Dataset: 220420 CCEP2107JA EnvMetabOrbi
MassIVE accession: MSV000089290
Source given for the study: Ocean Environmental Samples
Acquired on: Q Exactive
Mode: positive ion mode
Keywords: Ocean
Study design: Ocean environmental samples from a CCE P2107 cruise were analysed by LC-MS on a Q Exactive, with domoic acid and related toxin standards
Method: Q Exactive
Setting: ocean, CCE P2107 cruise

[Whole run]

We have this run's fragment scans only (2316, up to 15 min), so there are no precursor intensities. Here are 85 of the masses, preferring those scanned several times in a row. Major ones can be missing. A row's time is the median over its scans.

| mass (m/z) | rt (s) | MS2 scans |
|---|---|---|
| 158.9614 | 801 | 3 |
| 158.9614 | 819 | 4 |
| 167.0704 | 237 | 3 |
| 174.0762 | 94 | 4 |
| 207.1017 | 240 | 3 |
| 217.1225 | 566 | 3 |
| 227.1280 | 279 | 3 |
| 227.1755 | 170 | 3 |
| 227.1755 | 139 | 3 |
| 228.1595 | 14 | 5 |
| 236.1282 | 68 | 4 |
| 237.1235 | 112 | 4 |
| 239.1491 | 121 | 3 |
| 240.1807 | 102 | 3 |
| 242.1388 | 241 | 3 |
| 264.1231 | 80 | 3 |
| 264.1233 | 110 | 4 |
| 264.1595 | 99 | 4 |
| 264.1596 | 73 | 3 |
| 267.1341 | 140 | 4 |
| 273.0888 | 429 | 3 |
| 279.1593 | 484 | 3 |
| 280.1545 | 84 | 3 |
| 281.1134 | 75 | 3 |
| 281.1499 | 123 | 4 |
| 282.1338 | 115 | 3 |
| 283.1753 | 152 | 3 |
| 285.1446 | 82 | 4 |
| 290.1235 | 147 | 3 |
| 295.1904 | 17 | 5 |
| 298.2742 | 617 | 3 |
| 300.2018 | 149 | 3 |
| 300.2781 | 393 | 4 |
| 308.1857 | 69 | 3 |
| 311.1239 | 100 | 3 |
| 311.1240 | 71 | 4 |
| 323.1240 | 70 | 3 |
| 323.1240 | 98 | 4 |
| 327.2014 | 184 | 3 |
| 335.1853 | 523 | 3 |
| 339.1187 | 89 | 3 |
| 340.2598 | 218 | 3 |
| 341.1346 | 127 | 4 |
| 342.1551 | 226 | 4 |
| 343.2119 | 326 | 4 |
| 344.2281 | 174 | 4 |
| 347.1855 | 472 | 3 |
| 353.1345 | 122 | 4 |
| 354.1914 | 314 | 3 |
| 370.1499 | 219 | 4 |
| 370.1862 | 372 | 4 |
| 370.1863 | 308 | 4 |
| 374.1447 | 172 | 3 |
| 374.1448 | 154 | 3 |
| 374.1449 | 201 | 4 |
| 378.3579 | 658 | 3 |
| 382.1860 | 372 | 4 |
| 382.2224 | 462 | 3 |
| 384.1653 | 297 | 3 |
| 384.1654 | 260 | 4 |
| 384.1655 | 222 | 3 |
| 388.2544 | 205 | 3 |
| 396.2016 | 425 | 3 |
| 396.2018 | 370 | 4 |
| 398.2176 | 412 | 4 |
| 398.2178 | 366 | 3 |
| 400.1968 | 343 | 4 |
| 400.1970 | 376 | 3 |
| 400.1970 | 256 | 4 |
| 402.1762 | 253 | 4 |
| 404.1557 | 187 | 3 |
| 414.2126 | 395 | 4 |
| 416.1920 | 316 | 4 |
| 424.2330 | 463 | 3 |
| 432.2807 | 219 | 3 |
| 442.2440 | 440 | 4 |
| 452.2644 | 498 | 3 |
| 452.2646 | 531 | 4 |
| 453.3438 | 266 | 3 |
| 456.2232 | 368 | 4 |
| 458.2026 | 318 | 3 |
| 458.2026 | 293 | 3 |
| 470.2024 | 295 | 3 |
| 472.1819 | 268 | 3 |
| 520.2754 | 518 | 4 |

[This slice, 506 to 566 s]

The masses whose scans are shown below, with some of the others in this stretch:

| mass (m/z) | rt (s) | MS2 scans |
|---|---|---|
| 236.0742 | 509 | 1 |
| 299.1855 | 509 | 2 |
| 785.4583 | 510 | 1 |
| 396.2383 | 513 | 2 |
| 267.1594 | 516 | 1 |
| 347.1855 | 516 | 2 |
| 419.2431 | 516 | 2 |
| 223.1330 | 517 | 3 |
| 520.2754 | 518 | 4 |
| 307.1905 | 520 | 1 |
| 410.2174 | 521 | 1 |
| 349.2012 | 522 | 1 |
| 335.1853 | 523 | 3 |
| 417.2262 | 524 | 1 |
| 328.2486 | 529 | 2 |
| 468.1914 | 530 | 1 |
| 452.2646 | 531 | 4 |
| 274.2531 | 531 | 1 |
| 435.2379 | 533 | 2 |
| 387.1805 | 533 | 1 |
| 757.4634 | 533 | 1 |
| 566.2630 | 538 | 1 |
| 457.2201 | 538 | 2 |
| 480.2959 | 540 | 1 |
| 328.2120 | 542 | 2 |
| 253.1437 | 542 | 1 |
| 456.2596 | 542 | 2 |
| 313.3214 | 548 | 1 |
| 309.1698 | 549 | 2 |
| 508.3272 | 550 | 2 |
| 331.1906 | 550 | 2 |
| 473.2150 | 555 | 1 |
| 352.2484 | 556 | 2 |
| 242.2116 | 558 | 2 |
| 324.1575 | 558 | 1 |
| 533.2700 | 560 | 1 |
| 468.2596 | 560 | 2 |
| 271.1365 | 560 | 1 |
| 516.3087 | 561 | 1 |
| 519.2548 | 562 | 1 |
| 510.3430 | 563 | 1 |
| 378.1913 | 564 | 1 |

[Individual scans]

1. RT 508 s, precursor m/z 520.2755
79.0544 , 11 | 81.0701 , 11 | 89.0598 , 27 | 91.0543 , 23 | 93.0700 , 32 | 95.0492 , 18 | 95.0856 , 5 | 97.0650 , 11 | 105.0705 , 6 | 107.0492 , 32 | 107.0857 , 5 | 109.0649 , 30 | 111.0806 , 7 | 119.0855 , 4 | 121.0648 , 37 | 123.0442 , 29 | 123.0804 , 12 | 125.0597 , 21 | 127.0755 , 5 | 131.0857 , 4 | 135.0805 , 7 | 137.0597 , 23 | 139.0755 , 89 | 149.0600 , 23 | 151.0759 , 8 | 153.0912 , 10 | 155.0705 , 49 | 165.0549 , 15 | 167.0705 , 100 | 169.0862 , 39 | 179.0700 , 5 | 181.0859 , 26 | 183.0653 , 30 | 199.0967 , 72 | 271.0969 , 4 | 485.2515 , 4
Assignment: Ion C24H42NO11+, likely [M+NH4]+ of C24H38O11; structure open. Estimated probability 0.95.
Peaks:
- 271.0969 C16H15O4+
- 199.0967 C10H15O4+
- 183.0653 C9H11O4+
- 181.0859 C10H13O3+
- 179.0700 C10H11O3+
- 169.0862 C9H13O3+
- 167.0705 C9H11O3+
- 165.0549 C9H9O3+
- 155.0705 C8H11O3+
- 153.0912 C9H13O2+
- 151.0759 C9H11O2+
- 149.0600 C9H9O2+
- 139.0755 C8H11O2+
- 137.0597 C8H9O2+
- 135.0805 C9H11O+
- 127.0755 C7H11O2+
- 125.0597 C7H9O2+
- 123.0804 C8H11O+
- 123.0442 C7H7O2+
- 121.0648 C8H9O+
- 111.0806 C7H11O+
- 109.0649 C7H9O+
- 107.0857 C8H11+
- 107.0492 C7H7O+
- 105.0705 C8H9+
- 97.0650 C6H9O+
- 95.0856 C7H11+
- 95.0492 C6H7O+
- 93.0700 C7H9+
- 91.0543 C7H7+
- 89.0598 C4H9O2+
- 81.0701 C6H9+
- 79.0544 C6H7+

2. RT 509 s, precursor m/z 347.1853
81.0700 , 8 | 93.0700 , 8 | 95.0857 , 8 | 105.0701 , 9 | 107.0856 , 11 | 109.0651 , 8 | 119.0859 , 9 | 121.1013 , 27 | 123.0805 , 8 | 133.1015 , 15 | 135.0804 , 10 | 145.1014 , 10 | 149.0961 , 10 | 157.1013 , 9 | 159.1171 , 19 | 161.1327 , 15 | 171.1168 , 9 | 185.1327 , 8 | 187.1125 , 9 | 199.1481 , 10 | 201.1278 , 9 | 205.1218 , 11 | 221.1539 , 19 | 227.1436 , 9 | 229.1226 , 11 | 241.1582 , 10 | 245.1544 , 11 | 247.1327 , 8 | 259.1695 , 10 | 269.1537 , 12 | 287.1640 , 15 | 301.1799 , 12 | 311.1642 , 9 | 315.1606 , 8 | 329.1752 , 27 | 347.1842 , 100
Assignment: Composition C20H27O5+; not identified further. Estimated probability 1.00.
Peaks:
- 347.1842 C20H27O5+ precursor
- 329.1752 C20H25O4+ (H2O lost)
- 311.1642 C20H23O3+ (2 H2O lost)
- 301.1799 C19H25O3+ (CH2O2 lost)
- 287.1640 C18H23O3+ (C2H4O2 lost)
- 269.1537 C18H21O2+ (C2H6O3 lost)
- 259.1695 C17H23O2+ (C3H4O3 lost)
- 247.1327 C15H19O3+
- 245.1544 C16H21O2+
- 241.1582 C17H21O+
- 229.1226 C15H17O2+
- 227.1436 C16H19O+
- 221.1539 C14H21O2+
- 205.1218 C13H17O2+
- 201.1278 C14H17O+
- 199.1481 C15H19+
- 187.1125 C13H15O+
- 185.1327 C14H17+
- 171.1168 C13H15+
- 161.1327 C12H17+
- 159.1171 C12H15+
- 157.1013 C12H13+
- 149.0961 C10H13O+
- 145.1014 C11H13+
- 135.0804 C9H11O+
- 133.1015 C10H13+
- 123.0805 C8H11O+
- 121.1013 C9H13+
- 119.0859 C9H11+
- 109.0651 C7H9O+
- 107.0856 C8H11+
- 105.0701 C8H9+
- 95.0857 C7H11+
- 93.0700 C7H9+
- 81.0700 C6H9+

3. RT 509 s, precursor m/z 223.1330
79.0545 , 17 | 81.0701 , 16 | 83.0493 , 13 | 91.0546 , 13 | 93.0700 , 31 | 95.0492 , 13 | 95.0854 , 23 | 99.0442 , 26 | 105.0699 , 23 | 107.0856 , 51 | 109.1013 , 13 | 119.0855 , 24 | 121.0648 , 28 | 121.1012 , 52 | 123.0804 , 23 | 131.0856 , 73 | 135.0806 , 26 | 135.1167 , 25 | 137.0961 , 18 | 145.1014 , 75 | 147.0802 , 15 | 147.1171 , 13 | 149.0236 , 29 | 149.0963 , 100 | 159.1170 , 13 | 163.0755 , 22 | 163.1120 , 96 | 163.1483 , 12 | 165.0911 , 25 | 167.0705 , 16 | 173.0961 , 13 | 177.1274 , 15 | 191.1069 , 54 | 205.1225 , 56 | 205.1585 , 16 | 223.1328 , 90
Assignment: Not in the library, but it fragments like Methyl jasmonate (CCC=CCC1C(=O)CCC1CC(=O)OC) offset by -2.0157 = -H2. 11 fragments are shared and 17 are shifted. So [M+H]+ of C13H18O3. The scaffold is a hypothesis.
Peaks:
- 223.1328 C13H19O3+ precursor
- 205.1225 C13H17O2+ (H2O lost)
- 191.1069 C12H15O2+ (CH4O lost)
- 173.0961 C12H13O+
- 167.0705 C9H11O3+ (C4H8 lost)
- 165.0911 C10H13O2+ (C3H6O lost)
- 163.1120 C11H15O+ (C2H4O2 lost)
- 163.0755 C10H11O2+ (C3H8O lost)
- 159.1170 C12H15+ (CH2O2 + H2O lost)
- 149.0963 C10H13O+ (C3H6O2 lost)
- 147.1171 C11H15+ (C2H4O3 lost)
- 147.0802 C10H11O+ (C3H8O2 lost)
- 145.1014 C11H13+ (C2H6O3 lost)
- 131.0856 C10H11+ (C3H8O3 lost)
- 123.0804 C8H11O+
- 121.1012 C9H13+
- 121.0648 C8H9O+
- 119.0855 C9H11+
- 109.1013 C8H13+
- 107.0856 C8H11+
- 105.0699 C8H9+
- 95.0854 C7H11+
- 95.0492 C6H7O+
- 93.0700 C7H9+
- 91.0546 C7H7+
- 83.0493 C5H7O+
- 81.0701 C6H9+
- 79.0545 C6H7+

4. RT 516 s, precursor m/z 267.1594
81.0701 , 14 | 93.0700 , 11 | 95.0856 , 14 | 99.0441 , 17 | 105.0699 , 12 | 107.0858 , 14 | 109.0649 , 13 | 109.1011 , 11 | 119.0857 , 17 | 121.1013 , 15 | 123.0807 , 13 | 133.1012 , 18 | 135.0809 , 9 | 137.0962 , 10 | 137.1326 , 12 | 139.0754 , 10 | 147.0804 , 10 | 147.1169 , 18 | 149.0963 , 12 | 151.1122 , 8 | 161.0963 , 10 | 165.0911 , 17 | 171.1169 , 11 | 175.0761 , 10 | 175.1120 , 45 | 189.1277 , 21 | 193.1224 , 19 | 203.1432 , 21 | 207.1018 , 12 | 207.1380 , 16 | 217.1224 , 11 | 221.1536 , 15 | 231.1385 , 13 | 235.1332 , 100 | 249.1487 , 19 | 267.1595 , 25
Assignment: Composition C15H23O4+; not identified further. Estimated probability 1.00.
Peaks:
- 267.1595 C15H23O4+ precursor
- 249.1487 C15H21O3+ (H2O lost)
- 235.1332 C14H19O3+ (CH4O lost)
- 231.1385 C15H19O2+ (2 H2O lost)
- 221.1536 C14H21O2+ (CH2O2 lost)
- 217.1224 C14H17O2+
- 207.1380 C13H19O2+ (C2H4O2 lost)
- 207.1018 C12H15O3+ (C3H8O lost)
- 203.1432 C14H19O+ (CH2O2 + H2O lost)
- 193.1224 C12H17O2+ (C3H6O2 lost)
- 189.1277 C13H17O+ (C2H6O3 lost)
- 175.1120 C12H15O+ (C3H8O3 lost)
- 171.1169 C13H15+
- 165.0911 C10H13O2+
- 161.0963 C11H13O+
- 151.1122 C10H15O+
- 149.0963 C10H13O+
- 147.1169 C11H15+
- 147.0804 C10H11O+
- 139.0754 C8H11O2+
- 137.1326 C10H17+
- 137.0962 C9H13O+
- 135.0809 C9H11O+
- 133.1012 C10H13+
- 123.0807 C8H11O+
- 121.1013 C9H13+
- 119.0857 C9H11+
- 109.1011 C8H13+
- 109.0649 C7H9O+
- 107.0858 C8H11+
- 105.0699 C8H9+
- 99.0441 C5H7O2+
- 95.0856 C7H11+
- 93.0700 C7H9+
- 81.0701 C6H9+

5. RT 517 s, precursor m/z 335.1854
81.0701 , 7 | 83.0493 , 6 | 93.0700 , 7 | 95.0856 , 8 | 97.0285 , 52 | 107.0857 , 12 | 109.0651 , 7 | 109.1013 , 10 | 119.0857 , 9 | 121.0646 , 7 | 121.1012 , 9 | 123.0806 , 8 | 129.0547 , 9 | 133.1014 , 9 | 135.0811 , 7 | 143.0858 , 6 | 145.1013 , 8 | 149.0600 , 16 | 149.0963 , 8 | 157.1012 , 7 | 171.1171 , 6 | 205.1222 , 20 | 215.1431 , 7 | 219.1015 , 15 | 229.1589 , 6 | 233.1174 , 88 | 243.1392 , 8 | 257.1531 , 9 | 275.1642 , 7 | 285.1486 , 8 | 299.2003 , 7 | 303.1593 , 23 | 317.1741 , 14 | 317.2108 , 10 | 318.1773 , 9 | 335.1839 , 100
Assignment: Composition C19H27O5+; not identified further. Estimated probability 1.00.
Peaks:
- 335.1839 C19H27O5+ precursor
- 317.1741 C19H25O4+ (H2O lost)
- 303.1593 C18H23O4+ (CH4O lost)
- 285.1486 C18H21O3+
- 275.1642 C17H23O3+ (C2H4O2 lost)
- 257.1531 C17H21O2+ (C2H6O3 lost)
- 233.1174 C14H17O3+
- 229.1589 C16H21O+
- 219.1015 C13H15O3+
- 215.1431 C15H19O+
- 205.1222 C13H17O2+
- 171.1171 C13H15+
- 157.1012 C12H13+
- 149.0963 C10H13O+
- 149.0600 C9H9O2+
- 145.1013 C11H13+
- 143.0858 C11H11+
- 135.0811 C9H11O+
- 133.1014 C10H13+
- 129.0547 C6H9O3+
- 123.0806 C8H11O+
- 121.1012 C9H13+
- 121.0646 C8H9O+
- 119.0857 C9H11+
- 109.1013 C8H13+
- 109.0651 C7H9O+
- 107.0857 C8H11+
- 97.0285 C5H5O2+
- 95.0856 C7H11+
- 93.0700 C7H9+
- 83.0493 C5H7O+
- 81.0701 C6H9+

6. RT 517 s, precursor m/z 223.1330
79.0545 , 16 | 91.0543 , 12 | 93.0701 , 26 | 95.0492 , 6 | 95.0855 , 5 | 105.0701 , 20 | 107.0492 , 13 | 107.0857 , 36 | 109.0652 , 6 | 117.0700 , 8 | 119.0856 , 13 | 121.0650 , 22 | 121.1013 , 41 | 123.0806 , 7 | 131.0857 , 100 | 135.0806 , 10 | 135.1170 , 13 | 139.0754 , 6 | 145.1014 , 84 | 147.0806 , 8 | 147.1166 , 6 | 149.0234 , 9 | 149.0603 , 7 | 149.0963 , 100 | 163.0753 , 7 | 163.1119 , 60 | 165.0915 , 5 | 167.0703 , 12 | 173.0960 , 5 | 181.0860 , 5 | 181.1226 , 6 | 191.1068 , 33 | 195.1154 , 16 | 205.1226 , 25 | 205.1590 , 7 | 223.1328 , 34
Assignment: Level 3: related to the [M+H]+ ion of Methyl jasmonate, CCC=CCC1C(=O)CCC1CC(=O)OC, with -H2 (-2.0157 Da). (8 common, 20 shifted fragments) Likely C13H18O3, observed as [M+H]+. Reads as two fewer hydrogens (one more ring or double bond). Treat the relationship as a lead only.
Peaks:
- 223.1328 C13H19O3+ precursor
- 205.1226 C13H17O2+ (H2O lost)
- 191.1068 C12H15O2+ (CH4O lost)
- 173.0960 C12H13O+
- 167.0703 C9H11O3+ (C4H8 lost)
- 165.0915 C10H13O2+ (C3H6O lost)
- 163.1119 C11H15O+ (C2H4O2 lost)
- 163.0753 C10H11O2+ (C3H8O lost)
- 149.0963 C10H13O+ (C3H6O2 lost)
- 149.0603 C9H9O2+ (C4H10O lost)
- 147.1166 C11H15+ (C2H4O3 lost)
- 147.0806 C10H11O+ (C3H8O2 lost)
- 145.1014 C11H13+ (C2H6O3 lost)
- 131.0857 C10H11+ (C3H8O3 lost)
- 123.0806 C8H11O+
- 121.1013 C9H13+
- 121.0650 C8H9O+
- 119.0856 C9H11+
- 117.0700 C9H9+
- 109.0652 C7H9O+
- 107.0857 C8H11+
- 107.0492 C7H7O+
- 105.0701 C8H9+
- 95.0855 C7H11+
- 95.0492 C6H7O+
- 93.0701 C7H9+
- 91.0543 C7H7+
- 79.0545 C6H7+

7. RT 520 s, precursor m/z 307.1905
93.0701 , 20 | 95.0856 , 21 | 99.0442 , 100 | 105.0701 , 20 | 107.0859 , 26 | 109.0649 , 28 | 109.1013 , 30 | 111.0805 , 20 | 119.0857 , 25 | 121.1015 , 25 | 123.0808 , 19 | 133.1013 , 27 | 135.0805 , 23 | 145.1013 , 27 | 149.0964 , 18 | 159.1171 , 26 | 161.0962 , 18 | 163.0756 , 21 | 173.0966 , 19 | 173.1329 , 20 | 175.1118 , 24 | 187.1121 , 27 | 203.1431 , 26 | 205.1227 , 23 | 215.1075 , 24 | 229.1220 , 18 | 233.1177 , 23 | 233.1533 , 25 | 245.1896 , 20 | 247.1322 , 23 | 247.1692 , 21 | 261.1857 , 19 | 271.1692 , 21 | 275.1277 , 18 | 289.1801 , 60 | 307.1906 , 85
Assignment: Composition C18H27O4+; not identified further. Estimated probability 1.00.
Peaks:
- 307.1906 C18H27O4+ precursor
- 289.1801 C18H25O3+ (H2O lost)
- 271.1692 C18H23O2+ (2 H2O lost)
- 261.1857 C17H25O2+ (CH2O2 lost)
- 247.1692 C16H23O2+ (C2H4O2 lost)
- 247.1322 C15H19O3+ (C3H8O lost)
- 245.1896 C17H25O+ (CH2O3 lost)
- 233.1533 C15H21O2+ (C3H6O2 lost)
- 233.1177 C14H17O3+ (C4H10O lost)
- 229.1220 C15H17O2+
- 205.1227 C13H17O2+
- 203.1431 C14H19O+
- 187.1121 C13H15O+
- 175.1118 C12H15O+
- 173.1329 C13H17+
- 173.0966 C12H13O+
- 163.0756 C10H11O2+
- 161.0962 C11H13O+
- 159.1171 C12H15+
- 149.0964 C10H13O+
- 145.1013 C11H13+
- 135.0805 C9H11O+
- 133.1013 C10H13+
- 123.0808 C8H11O+
- 121.1015 C9H13+
- 119.0857 C9H11+
- 111.0805 C7H11O+
- 109.1013 C8H13+
- 109.0649 C7H9O+
- 107.0859 C8H11+
- 105.0701 C8H9+
- 99.0442 C5H7O2+
- 95.0856 C7H11+
- 93.0701 C7H9+

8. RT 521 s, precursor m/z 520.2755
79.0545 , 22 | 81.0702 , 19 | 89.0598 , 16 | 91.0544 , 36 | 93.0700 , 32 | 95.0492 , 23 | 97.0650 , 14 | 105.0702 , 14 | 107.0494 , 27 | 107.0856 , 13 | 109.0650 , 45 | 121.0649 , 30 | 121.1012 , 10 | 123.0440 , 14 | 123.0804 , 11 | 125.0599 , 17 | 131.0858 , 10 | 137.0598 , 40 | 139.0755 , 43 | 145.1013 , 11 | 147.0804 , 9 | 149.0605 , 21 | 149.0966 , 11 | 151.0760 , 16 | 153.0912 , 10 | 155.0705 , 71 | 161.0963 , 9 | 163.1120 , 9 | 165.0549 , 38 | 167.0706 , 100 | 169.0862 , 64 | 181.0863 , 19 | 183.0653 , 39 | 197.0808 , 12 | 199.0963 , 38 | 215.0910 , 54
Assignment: Best ion formula, uncertain: C24H42NO11+. Estimated probability 0.81.
Peaks:
- 215.0910 C10H15O5+
- 199.0963 C10H15O4+
- 197.0808 C10H13O4+
- 183.0653 C9H11O4+
- 181.0863 C10H13O3+
- 169.0862 C9H13O3+
- 167.0706 C9H11O3+
- 165.0549 C9H9O3+
- 163.1120 C11H15O+
- 161.0963 C11H13O+
- 155.0705 C8H11O3+
- 153.0912 C9H13O2+
- 151.0760 C9H11O2+
- 149.0966 C10H13O+
- 149.0605 C9H9O2+
- 147.0804 C10H11O+
- 145.1013 C11H13+
- 139.0755 C8H11O2+
- 137.0598 C8H9O2+
- 131.0858 C10H11+
- 125.0599 C7H9O2+
- 123.0804 C8H11O+
- 123.0440 C7H7O2+
- 121.1012 C9H13+
- 121.0649 C8H9O+
- 109.0650 C7H9O+
- 107.0856 C8H11+
- 107.0494 C7H7O+
- 105.0702 C8H9+
- 97.0650 C6H9O+
- 95.0492 C6H7O+
- 93.0700 C7H9+
- 91.0544 C7H7+
- 89.0598 C4H9O2+
- 81.0702 C6H9+
- 79.0545 C6H7+

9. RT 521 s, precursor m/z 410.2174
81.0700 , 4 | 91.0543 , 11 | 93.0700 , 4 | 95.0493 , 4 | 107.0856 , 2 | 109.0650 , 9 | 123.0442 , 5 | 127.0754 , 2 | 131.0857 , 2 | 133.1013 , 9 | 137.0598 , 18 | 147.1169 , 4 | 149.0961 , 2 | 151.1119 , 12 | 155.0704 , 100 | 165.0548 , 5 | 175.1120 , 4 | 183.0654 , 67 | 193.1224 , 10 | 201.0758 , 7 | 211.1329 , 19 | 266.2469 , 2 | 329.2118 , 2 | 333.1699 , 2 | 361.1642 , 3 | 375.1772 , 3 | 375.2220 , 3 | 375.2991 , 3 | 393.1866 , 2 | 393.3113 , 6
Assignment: Ion C21H32NO7+, likely [M+NH4]+ of C21H28O7; structure open. Estimated probability 0.98.
Peaks:
- 211.1329 C12H19O3+
- 201.0758 C9H13O5+
- 193.1224 C12H17O2+
- 183.0654 C9H11O4+
- 165.0548 C9H9O3+
- 155.0704 C8H11O3+
- 151.1119 C10H15O+
- 137.0598 C8H9O2+
- 133.1013 C10H13+
- 123.0442 C7H7O2+
- 109.0650 C7H9O+
- 93.0700 C7H9+
- 91.0543 C7H7+

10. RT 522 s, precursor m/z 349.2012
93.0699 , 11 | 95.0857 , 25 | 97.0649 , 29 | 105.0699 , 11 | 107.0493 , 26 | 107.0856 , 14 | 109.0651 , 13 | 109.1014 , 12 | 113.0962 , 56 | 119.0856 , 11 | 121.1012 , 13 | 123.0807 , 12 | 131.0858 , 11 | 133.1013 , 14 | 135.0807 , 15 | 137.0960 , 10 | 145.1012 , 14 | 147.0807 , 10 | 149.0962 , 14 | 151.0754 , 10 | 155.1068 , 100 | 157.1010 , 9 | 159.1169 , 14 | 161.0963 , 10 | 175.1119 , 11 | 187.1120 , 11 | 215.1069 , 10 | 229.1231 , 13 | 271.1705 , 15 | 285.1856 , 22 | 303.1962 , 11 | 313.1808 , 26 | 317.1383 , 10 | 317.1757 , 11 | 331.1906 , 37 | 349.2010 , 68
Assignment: Ion C20H29O5+, likely [M+H]+ of C20H28O5; structure open. Estimated probability 0.84.
Peaks:
- 349.2010 C20H29O5+ precursor
- 331.1906 C20H27O4+ (H2O lost)
- 317.1757 C19H25O4+ (CH4O lost)
- 313.1808 C20H25O3+ (2 H2O lost)
- 303.1962 C19H27O3+ (CH2O2 lost)
- 285.1856 C19H25O2+ (CH2O2 + H2O lost)
- 229.1231 C15H17O2+
- 215.1069 C14H15O2+
- 187.1120 C13H15O+
- 175.1119 C12H15O+
- 161.0963 C11H13O+
- 159.1169 C12H15+
- 157.1010 C12H13+
- 155.1068 C9H15O2+
- 151.0754 C9H11O2+
- 149.0962 C10H13O+
- 147.0807 C10H11O+
- 145.1012 C11H13+
- 137.0960 C9H13O+
- 135.0807 C9H11O+
- 133.1013 C10H13+
- 131.0858 C10H11+
- 123.0807 C8H11O+
- 121.1012 C9H13+
- 119.0856 C9H11+
- 113.0962 C7H13O+
- 109.1014 C8H13+
- 109.0651 C7H9O+
- 107.0856 C8H11+
- 107.0493 C7H7O+
- 105.0699 C8H9+
- 97.0649 C6H9O+
- 95.0857 C7H11+
- 93.0699 C7H9+

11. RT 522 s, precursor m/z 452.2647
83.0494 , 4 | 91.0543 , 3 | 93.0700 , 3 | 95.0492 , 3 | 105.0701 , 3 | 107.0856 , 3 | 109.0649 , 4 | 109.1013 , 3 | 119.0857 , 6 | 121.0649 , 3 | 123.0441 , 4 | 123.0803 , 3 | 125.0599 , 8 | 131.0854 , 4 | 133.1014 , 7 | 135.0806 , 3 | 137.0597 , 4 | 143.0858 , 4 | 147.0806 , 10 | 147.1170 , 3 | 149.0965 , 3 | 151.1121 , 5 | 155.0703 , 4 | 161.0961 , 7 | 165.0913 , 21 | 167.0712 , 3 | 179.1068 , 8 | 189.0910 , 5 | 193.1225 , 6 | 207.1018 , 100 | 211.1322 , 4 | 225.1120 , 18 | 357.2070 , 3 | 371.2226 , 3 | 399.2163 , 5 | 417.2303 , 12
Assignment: Ion C24H38NO7+, likely [M+NH4]+ of C24H34O7; structure open. Estimated probability 0.99.
Peaks:
- 399.2163 C24H31O5+ (2 H2O + NH3 lost)
- 225.1120 C12H17O4+
- 211.1322 C12H19O3+
- 207.1018 C12H15O3+
- 193.1225 C12H17O2+
- 189.0910 C12H13O2+
- 179.1068 C11H15O2+
- 165.0913 C10H13O2+
- 161.0961 C11H13O+
- 151.1121 C10H15O+
- 147.0806 C10H11O+
- 137.0597 C8H9O2+
- 133.1014 C10H13+
- 125.0599 C7H9O2+
- 123.0441 C7H7O2+
- 119.0857 C9H11+
- 83.0494 C5H7O+

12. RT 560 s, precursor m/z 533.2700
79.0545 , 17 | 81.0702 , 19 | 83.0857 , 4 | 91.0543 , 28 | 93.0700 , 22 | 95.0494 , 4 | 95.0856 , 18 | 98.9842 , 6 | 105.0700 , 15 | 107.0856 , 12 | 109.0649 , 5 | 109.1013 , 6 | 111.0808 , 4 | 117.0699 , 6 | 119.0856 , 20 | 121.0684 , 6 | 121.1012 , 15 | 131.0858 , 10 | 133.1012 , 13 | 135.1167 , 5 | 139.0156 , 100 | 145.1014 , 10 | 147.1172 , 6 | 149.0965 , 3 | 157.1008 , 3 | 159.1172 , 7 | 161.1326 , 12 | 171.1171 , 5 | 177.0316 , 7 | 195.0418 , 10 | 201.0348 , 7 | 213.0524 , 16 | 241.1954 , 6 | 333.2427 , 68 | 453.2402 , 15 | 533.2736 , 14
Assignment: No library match. Formula candidates: C26H46O7PS+ 0.10. Low-mass fragments fit 171.1171 C13H15+, 161.1326 C12H17+, 159.1172 C12H15+, 147.1172 C11H15+, 145.1014 C11H13+, 133.1012 C10H13+, 131.0858 C10H11+, 121.1012 C9H13+, 119.0856 C9H11+, 117.0699 C9H9+, 109.1013 C8H13+, 107.0856 C8H11+, 105.0700 C8H9+, 95.0856 C7H11+, 93.0700 C7H9+, 91.0543 C7H7+, 81.0702 C6H9+, 79.0545 C6H7+.

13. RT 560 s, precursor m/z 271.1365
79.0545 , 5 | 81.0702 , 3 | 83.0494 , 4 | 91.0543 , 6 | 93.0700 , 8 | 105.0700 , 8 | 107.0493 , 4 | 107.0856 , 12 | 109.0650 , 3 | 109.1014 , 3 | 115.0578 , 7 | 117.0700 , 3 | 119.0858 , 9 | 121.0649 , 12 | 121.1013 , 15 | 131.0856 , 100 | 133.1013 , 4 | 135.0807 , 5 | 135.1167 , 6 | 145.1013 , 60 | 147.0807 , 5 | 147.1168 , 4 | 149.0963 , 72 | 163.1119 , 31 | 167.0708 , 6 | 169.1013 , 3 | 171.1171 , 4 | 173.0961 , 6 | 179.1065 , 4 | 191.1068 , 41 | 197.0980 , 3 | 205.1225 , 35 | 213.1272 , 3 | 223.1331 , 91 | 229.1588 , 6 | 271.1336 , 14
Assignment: Best ion formula, uncertain: C14H23O3S+. Estimated probability 0.75.
Peaks:
- 271.1336 C14H23O3S+ precursor
- 223.1331 C13H19O3+ (CH4S lost)
- 205.1225 C13H17O2+
- 191.1068 C12H15O2+
- 179.1065 C11H15O2+ (C3H8OS lost)
- 173.0961 C12H13O+
- 167.0708 C9H11O3+
- 163.1119 C11H15O+
- 149.0963 C10H13O+
- 147.0807 C10H11O+
- 145.1013 C11H13+
- 135.1167 C10H15+
- 135.0807 C9H11O+
- 131.0856 C10H11+
- 121.1013 C9H13+
- 121.0649 C8H9O+
- 119.0858 C9H11+
- 115.0578 C6H11S+
- 107.0856 C8H11+
- 107.0493 C7H7O+
- 105.0700 C8H9+
- 93.0700 C7H9+
- 91.0543 C7H7+
- 83.0494 C5H7O+
- 79.0545 C6H7+

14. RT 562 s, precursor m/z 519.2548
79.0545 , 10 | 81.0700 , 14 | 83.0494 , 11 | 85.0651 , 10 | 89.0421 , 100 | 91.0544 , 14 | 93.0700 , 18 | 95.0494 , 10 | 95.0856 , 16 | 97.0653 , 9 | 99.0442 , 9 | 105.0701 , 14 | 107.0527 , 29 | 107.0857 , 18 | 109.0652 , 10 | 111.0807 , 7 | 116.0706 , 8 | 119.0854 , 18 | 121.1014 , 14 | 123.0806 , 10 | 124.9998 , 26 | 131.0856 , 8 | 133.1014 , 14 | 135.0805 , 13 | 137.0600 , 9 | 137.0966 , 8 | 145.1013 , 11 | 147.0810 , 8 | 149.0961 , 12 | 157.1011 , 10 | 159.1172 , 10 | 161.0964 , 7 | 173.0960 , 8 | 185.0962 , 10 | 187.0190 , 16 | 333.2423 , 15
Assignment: Best ion formula, uncertain: C25H44O7PS+. Estimated probability 0.70.
Peaks:
- 333.2423 C21H33O3+
- 185.0962 C13H13O+
- 173.0960 C12H13O+
- 161.0964 C11H13O+
- 159.1172 C12H15+
- 157.1011 C12H13+
- 149.0961 C10H13O+
- 147.0810 C10H11O+
- 145.1013 C11H13+
- 137.0966 C9H13O+
- 137.0600 C8H9O2+
- 135.0805 C9H11O+
- 133.1014 C10H13+
- 131.0856 C10H11+
- 124.9998 C2H6O4P+
- 123.0806 C8H11O+
- 121.1014 C9H13+
- 119.0854 C9H11+
- 111.0807 C7H11O+
- 109.0652 C7H9O+
- 107.0857 C8H11+
- 107.0527 C4H11OS+
- 105.0701 C8H9+
- 99.0442 C5H7O2+
- 97.0653 C6H9O+
- 95.0856 C7H11+
- 95.0494 C6H7O+
- 93.0700 C7H9+
- 91.0544 C7H7+
- 89.0421 C4H9S+
- 85.0651 C5H9O+
- 83.0494 C5H7O+
- 81.0700 C6H9+
- 79.0545 C6H7+

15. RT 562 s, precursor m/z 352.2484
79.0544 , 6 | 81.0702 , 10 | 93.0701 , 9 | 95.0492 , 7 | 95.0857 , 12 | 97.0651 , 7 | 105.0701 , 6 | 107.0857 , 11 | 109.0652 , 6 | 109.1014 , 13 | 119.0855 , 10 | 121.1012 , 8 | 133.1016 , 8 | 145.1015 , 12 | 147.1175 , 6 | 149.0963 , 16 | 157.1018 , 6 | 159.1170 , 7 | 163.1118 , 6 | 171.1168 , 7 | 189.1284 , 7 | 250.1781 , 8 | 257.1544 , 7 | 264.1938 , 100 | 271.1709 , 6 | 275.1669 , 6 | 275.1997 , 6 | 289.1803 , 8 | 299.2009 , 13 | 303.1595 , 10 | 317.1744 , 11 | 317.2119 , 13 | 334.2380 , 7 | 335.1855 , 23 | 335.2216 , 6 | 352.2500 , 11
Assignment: Ion C20H34NO4+, likely [M+NH4]+ of C20H30O4; structure open.

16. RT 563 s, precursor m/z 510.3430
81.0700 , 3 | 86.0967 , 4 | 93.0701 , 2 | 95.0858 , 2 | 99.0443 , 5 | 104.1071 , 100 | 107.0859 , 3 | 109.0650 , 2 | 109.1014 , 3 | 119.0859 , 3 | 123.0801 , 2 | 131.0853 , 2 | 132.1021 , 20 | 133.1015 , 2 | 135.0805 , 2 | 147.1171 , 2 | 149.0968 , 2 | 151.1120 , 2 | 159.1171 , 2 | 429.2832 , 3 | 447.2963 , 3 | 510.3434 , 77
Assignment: [M+H]+ of C28H47NO7; probably LDGCC 18:4, CCC=CCC=CCC=CCC=CCCCCC(=O)OCC(O)COC(OCC[N+](C)(C)C)C(=O)[O-] or a near isomer. Estimated probability 0.74.
Peaks:
- 510.3434 C28H48NO7+ precursor
- 132.1021 C6H14NO2+
- 104.1071 C5H14NO+
- 99.0443 C5H7O2+
- 86.0967 C5H12N+

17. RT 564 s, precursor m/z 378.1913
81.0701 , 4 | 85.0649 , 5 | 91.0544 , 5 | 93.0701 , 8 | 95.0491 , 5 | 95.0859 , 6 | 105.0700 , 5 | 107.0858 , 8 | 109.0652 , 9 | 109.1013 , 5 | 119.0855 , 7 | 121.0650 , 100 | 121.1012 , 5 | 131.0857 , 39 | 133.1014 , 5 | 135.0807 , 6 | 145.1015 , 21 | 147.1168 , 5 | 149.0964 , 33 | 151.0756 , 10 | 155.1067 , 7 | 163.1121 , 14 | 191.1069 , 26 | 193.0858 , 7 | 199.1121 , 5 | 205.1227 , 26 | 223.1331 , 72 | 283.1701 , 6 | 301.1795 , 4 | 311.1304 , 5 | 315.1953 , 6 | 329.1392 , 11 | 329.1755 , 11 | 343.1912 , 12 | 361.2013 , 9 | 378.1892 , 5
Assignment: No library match. Formula candidates: C20H28NO6+ 0.85. If C20H28NO6+: fragment formulas: 329.1392 C19H21O5+, 301.1795 C19H25O3+, 283.1701 C19H23O2+, 223.1331 C13H19O3+, 205.1227 C13H17O2+, 199.1121 C14H15O+, 193.0858 C11H13O3+, 191.1069 C12H15O2+, 163.1121 C11H15O+, 155.1067 C9H15O2+, 151.0756 C9H11O2+, 149.0964 C10H13O+, 147.1168 C11H15+, 145.1015 C11H13+, 135.0807 C9H11O+, 133.1014 C10H13+, 131.0857 C10H11+, 121.1012 C9H13+, 121.0650 C8H9O+, 119.0855 C9H11+, 109.1013 C8H13+, 109.0652 C7H9O+, 107.0858 C8H11+, 105.0700 C8H9+, 95.0859 C7H11+, 95.0491 C6H7O+, 93.0701 C7H9+, 91.0544 C7H7+, 85.0649 C5H9O+, 81.0701 C6H9+.

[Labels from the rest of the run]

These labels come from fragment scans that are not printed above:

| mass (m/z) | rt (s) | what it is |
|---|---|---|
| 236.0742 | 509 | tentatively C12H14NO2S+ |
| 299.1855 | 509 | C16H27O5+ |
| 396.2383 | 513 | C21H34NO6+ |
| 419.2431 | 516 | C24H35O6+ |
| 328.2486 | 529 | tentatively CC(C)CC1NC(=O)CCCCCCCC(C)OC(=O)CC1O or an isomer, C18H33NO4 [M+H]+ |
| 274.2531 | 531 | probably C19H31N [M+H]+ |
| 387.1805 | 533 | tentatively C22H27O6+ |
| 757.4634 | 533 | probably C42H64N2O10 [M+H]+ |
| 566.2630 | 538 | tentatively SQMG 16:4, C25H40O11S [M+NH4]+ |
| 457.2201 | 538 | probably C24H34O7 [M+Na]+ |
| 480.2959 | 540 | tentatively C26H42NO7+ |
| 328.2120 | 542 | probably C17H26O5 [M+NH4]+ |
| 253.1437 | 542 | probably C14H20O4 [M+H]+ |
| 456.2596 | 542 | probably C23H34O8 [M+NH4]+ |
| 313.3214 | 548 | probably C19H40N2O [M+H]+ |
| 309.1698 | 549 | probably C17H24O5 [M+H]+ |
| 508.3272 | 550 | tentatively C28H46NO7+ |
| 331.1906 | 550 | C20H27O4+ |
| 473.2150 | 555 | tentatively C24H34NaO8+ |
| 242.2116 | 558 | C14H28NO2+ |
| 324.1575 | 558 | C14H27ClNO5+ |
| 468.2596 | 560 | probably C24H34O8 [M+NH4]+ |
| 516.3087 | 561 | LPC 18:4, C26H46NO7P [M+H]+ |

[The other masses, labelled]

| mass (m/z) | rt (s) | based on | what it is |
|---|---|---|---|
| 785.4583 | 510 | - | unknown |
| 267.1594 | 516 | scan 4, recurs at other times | C15H23O4+ (perhaps background, or a peak's tail) |
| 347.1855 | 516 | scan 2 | C20H27O5+ |
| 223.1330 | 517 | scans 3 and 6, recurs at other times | probably C13H18O3 [M+H]+ (perhaps background, or a peak's tail) |
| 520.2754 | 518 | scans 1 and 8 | probably C24H38O11 [M+NH4]+ |
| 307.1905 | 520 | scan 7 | C18H27O4+ |
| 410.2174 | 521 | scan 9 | probably C21H28O7 [M+NH4]+ |
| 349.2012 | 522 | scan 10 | probably C20H28O5 [M+H]+ |
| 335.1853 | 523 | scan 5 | C19H27O5+ |
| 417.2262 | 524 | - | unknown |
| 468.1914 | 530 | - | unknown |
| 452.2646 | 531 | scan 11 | probably C24H34O7 [M+NH4]+ |
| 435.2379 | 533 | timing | probably [M+H]+ of the molecule that gives 452.2646 (C24H34O7) |
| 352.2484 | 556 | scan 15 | probably C20H30O4 [M+NH4]+ |
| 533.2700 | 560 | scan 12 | unknown |
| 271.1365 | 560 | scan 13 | tentatively C14H23O3S+ |
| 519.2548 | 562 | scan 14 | tentatively C25H44O7PS+ |
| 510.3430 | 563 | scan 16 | likely LDGCC 18:4 or an isomer, C28H47NO7 [M+H]+ |
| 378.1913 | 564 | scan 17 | unknown |

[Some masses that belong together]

- At 531 s, 2 masses probably come from one molecule, C24H34O7: 452.2646 [M+NH4]+ and 435.2379 [M+H]+.